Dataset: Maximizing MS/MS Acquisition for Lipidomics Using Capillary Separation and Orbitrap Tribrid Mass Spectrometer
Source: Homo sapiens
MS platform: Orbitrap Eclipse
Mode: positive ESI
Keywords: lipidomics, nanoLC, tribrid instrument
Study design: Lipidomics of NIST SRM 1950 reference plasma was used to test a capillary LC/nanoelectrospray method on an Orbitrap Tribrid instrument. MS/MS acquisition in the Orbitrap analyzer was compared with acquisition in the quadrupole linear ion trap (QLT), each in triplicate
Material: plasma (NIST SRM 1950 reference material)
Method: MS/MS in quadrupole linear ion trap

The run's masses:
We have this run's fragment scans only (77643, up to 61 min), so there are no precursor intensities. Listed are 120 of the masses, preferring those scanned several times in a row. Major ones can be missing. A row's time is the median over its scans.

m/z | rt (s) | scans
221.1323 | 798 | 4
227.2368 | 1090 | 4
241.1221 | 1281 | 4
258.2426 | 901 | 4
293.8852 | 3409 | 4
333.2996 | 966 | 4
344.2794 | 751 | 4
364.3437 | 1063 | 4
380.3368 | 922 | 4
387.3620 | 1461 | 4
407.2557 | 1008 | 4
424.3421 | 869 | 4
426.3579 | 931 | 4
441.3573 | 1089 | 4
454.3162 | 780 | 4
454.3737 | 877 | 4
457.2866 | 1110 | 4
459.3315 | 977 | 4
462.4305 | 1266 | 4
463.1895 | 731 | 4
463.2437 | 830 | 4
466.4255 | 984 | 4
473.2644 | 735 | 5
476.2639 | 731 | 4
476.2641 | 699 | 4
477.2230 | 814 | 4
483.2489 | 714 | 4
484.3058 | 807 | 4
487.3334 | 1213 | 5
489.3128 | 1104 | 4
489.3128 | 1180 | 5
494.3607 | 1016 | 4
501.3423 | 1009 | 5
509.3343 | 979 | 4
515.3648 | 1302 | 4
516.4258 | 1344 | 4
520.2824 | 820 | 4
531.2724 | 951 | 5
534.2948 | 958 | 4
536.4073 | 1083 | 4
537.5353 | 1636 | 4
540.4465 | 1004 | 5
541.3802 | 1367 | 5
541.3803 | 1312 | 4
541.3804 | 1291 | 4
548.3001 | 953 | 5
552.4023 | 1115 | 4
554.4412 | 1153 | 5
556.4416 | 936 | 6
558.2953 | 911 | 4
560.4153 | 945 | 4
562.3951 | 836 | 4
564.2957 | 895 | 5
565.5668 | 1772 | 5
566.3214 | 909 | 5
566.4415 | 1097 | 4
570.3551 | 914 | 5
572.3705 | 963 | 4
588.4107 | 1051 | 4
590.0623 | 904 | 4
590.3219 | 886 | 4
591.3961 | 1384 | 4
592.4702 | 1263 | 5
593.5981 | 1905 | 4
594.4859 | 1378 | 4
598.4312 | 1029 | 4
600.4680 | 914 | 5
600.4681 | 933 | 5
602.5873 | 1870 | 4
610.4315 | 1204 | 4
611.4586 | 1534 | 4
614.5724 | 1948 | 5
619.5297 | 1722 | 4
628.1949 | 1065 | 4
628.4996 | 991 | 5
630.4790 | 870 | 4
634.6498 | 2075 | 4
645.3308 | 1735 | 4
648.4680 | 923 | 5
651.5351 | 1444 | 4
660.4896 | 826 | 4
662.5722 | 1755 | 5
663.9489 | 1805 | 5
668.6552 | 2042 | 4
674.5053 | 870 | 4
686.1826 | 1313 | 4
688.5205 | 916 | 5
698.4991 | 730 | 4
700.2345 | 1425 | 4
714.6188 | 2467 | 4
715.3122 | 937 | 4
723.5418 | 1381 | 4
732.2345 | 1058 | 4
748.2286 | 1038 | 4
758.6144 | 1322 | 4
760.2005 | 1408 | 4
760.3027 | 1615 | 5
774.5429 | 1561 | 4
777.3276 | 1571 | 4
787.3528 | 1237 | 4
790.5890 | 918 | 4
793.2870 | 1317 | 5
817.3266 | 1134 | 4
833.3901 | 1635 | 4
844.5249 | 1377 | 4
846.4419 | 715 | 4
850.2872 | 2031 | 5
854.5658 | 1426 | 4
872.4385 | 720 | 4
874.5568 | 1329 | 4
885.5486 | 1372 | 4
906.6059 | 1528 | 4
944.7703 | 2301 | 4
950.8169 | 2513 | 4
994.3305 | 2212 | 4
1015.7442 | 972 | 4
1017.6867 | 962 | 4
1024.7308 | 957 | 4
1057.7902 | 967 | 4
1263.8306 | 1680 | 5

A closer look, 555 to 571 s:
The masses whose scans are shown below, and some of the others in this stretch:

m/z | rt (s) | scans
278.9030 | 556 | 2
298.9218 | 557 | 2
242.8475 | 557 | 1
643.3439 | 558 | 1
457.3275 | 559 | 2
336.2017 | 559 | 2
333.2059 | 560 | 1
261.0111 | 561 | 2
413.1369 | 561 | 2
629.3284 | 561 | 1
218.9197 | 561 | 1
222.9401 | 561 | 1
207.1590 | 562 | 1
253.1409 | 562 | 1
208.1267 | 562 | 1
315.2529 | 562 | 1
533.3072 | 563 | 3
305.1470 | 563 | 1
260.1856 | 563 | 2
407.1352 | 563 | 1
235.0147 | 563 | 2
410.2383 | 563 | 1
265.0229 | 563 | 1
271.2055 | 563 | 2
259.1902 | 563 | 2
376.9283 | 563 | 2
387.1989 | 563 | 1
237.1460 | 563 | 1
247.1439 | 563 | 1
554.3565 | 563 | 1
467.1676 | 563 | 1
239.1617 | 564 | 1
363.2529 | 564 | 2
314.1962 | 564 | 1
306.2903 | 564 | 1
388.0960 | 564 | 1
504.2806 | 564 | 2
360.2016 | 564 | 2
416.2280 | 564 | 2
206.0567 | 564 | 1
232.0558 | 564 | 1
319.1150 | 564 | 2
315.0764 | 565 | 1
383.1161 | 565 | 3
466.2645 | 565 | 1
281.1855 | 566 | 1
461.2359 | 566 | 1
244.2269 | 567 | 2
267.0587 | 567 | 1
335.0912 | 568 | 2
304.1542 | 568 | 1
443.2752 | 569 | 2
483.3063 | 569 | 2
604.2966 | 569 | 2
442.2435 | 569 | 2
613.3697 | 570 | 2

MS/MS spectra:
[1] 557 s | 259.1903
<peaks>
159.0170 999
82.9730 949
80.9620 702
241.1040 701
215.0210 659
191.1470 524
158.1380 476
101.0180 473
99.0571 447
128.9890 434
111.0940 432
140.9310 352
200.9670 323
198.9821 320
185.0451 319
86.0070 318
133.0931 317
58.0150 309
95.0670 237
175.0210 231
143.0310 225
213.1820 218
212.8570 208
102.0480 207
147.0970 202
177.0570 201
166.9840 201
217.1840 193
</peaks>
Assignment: Tentative composition C14H27O4+. Much of the strong signal is not assigned to this ion.

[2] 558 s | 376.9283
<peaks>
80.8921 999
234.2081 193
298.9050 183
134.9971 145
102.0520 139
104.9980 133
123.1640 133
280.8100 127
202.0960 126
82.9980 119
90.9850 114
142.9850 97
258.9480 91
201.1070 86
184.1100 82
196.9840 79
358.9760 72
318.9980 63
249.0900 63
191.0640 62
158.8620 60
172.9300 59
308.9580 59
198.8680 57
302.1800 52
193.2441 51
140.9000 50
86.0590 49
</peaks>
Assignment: Likely inorganic or metal-containing ion. This scan alone may not settle the call. Estimated probability 0.78.

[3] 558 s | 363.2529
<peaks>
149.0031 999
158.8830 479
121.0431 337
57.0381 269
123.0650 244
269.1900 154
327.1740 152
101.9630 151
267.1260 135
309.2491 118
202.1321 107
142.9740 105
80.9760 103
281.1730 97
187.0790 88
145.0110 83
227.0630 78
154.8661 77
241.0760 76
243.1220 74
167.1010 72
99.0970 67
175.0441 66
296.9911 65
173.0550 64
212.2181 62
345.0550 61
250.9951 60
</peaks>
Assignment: Tentative composition C22H35O4+. Much of the strong signal is not assigned to this ion.

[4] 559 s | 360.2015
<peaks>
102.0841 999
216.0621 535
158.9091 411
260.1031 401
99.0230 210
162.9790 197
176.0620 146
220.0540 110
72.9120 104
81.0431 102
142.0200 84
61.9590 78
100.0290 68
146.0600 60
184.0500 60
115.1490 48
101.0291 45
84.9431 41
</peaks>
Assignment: The ion is C17H30NO7+. This scan alone may not settle the call.

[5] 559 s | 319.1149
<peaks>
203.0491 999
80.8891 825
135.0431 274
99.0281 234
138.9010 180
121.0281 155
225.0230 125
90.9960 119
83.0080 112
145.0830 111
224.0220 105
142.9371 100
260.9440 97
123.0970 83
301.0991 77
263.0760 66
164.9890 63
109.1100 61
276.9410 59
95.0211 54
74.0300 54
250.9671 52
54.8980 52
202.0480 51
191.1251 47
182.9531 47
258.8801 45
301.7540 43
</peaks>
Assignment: Tentative composition C15H20NaO6+. Much of the strong signal is not assigned to this ion.

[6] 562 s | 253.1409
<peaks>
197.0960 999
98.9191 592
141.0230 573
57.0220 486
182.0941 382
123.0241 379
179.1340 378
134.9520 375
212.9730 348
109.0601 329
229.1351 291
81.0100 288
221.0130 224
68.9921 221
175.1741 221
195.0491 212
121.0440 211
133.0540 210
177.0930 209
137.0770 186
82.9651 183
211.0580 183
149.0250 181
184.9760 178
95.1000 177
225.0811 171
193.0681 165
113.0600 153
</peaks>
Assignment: Formula: undetermined. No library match.

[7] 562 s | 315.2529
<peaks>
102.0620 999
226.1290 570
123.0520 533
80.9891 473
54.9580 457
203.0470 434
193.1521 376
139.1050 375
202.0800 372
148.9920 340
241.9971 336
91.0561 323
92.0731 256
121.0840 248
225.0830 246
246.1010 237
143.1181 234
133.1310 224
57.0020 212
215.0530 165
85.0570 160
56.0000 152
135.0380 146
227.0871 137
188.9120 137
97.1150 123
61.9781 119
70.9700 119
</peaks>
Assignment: Tentative composition C18H35O4+. Much of the strong signal is not assigned to this ion.

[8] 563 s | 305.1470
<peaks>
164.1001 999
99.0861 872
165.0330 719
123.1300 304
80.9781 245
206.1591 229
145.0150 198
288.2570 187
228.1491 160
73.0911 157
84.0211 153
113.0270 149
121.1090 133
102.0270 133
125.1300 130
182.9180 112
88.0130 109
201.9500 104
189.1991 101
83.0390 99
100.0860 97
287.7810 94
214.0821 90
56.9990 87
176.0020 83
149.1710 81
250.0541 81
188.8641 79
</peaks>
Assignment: Tentative composition C14H22N2NaO4+. This scan alone may not settle the call. Much of the strong signal is not assigned to this ion.

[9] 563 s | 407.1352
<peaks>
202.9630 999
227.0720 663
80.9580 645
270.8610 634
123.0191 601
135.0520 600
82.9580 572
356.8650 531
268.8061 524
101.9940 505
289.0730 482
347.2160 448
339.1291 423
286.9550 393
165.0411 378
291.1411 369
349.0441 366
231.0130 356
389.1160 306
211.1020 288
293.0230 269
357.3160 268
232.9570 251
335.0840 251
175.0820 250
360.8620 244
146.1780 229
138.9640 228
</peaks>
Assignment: Losses from the precursor: C6H12O6 to 227.0720. Formula: undetermined. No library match.

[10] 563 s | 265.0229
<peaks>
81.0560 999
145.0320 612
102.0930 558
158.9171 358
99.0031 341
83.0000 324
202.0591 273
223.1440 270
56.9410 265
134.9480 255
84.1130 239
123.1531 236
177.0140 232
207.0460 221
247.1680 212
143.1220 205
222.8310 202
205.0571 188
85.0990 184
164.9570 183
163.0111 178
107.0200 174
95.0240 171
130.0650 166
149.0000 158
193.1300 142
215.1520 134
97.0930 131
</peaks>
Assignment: Formula: undetermined. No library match.

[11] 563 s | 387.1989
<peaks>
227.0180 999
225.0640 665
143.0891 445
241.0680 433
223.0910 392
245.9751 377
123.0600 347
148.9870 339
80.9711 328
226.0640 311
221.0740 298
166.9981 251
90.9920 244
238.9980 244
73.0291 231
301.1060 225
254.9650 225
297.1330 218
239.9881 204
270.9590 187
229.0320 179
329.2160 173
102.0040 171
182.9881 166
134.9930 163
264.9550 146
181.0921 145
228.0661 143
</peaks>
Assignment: Formula: undetermined. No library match.

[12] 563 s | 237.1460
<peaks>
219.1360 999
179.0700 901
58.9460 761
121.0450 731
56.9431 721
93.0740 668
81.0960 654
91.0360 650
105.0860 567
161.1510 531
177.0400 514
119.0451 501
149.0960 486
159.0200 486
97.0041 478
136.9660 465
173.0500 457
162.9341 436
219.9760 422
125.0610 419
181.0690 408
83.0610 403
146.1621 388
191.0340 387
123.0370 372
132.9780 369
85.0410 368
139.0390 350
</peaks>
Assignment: Formula: undetermined. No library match.

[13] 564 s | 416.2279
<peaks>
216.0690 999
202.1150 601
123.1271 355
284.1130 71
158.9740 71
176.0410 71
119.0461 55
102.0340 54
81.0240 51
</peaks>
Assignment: The ion is C20H34NO8+. This scan alone may not settle the call. Much of the strong signal is not assigned to this ion.

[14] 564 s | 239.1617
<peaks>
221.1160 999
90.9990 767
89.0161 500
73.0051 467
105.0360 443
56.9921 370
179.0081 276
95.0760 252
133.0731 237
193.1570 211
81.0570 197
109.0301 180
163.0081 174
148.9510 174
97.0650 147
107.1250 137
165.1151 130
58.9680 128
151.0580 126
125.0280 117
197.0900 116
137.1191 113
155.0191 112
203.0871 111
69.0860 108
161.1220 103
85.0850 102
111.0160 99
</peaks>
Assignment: Formula: undetermined. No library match.

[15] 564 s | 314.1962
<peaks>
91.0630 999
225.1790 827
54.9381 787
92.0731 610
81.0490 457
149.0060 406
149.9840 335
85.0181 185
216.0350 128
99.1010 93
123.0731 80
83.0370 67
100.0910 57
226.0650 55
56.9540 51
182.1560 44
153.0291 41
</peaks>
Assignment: Tentative composition C16H28NO5+. Much of the strong signal is not assigned to this ion.

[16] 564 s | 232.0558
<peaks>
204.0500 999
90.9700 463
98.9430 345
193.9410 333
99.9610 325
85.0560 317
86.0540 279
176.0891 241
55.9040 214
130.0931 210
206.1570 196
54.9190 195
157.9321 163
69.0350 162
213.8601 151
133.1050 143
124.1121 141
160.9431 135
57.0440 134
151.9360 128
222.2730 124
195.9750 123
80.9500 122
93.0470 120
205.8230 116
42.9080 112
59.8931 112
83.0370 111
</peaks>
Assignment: Formula: undetermined. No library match.

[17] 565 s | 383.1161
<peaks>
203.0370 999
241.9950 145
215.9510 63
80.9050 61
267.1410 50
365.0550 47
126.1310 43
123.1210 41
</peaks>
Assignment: Formula candidates: C18H23O7S+, score 0.09. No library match.

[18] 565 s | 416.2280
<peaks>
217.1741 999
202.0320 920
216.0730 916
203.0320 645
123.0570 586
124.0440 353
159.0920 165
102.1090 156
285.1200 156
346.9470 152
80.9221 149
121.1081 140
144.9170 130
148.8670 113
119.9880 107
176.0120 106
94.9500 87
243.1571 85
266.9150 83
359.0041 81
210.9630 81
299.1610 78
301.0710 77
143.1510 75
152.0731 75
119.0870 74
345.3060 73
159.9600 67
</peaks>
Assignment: The ion is C20H34NO8+. This scan alone may not settle the call. Much of the strong signal is not assigned to this ion.

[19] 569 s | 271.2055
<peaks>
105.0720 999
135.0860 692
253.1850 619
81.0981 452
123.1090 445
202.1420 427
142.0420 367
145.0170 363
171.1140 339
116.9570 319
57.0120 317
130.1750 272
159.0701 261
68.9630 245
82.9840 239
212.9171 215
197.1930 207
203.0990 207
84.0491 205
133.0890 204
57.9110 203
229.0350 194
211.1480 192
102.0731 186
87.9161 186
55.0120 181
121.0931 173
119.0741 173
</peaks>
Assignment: Formula: undetermined. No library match.

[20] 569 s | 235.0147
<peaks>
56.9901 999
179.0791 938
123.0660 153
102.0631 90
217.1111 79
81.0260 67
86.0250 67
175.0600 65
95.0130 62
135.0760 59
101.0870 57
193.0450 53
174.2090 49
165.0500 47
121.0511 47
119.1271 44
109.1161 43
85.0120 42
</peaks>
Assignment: Tentative composition C8H8N2NaO3S+. Another ion of the same compound would help confirm this.

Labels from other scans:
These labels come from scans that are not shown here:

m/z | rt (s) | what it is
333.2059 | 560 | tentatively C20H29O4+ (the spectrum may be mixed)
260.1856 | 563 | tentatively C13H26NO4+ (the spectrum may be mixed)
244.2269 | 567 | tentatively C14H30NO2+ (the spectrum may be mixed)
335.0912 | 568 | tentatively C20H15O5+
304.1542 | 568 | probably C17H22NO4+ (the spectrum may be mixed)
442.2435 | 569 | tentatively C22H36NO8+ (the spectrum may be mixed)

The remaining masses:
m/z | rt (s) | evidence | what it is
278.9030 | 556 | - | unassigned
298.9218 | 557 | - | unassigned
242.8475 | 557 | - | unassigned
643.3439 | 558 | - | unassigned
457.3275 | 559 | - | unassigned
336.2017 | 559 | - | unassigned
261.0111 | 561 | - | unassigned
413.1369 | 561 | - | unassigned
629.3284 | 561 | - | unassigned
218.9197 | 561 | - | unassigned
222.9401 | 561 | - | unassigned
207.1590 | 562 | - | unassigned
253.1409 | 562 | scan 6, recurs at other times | unassigned (perhaps background, or a peak's tail)
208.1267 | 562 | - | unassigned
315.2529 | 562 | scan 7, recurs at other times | tentatively C18H35O4+ (the spectrum may be mixed) (perhaps background, or a peak's tail)
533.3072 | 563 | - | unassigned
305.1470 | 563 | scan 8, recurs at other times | tentatively C14H22N2NaO4+ (the spectrum may be mixed) (perhaps background, or a peak's tail)
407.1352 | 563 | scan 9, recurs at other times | unassigned (perhaps background, or a peak's tail)
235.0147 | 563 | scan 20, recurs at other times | tentatively C8H8N2NaO3S+ (perhaps background, or a peak's tail)
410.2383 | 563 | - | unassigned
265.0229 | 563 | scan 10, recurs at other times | unassigned (perhaps background, or a peak's tail)
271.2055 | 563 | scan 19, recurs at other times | unassigned (perhaps background, or a peak's tail)
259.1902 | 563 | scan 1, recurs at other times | tentatively C14H27O4+ (the spectrum may be mixed) (perhaps background, or a peak's tail)
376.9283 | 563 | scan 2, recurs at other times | probably an inorganic or metal-containing ion (perhaps background, or a peak's tail)
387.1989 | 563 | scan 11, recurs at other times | unassigned (perhaps background, or a peak's tail)
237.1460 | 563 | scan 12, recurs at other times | unassigned (perhaps background, or a peak's tail)
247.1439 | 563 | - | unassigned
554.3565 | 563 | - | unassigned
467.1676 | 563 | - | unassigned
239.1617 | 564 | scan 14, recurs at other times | unassigned (perhaps background, or a peak's tail)
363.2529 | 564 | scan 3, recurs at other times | tentatively C22H35O4+ (the spectrum may be mixed) (perhaps background, or a peak's tail)
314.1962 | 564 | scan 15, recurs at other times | tentatively C16H28NO5+ (the spectrum may be mixed) (perhaps background, or a peak's tail)
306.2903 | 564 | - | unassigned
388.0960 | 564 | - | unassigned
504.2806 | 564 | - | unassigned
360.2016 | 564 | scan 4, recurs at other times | probably C17H30NO7+ (perhaps background, or a peak's tail)
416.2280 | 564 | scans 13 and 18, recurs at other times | probably C20H34NO8+ (the spectrum may be mixed) (perhaps background, or a peak's tail)
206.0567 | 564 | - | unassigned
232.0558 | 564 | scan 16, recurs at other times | unassigned (perhaps background, or a peak's tail)
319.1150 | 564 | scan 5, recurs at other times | tentatively C15H20NaO6+ (the spectrum may be mixed) (perhaps background, or a peak's tail)
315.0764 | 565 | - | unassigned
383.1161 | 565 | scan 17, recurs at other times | unassigned (perhaps background, or a peak's tail)
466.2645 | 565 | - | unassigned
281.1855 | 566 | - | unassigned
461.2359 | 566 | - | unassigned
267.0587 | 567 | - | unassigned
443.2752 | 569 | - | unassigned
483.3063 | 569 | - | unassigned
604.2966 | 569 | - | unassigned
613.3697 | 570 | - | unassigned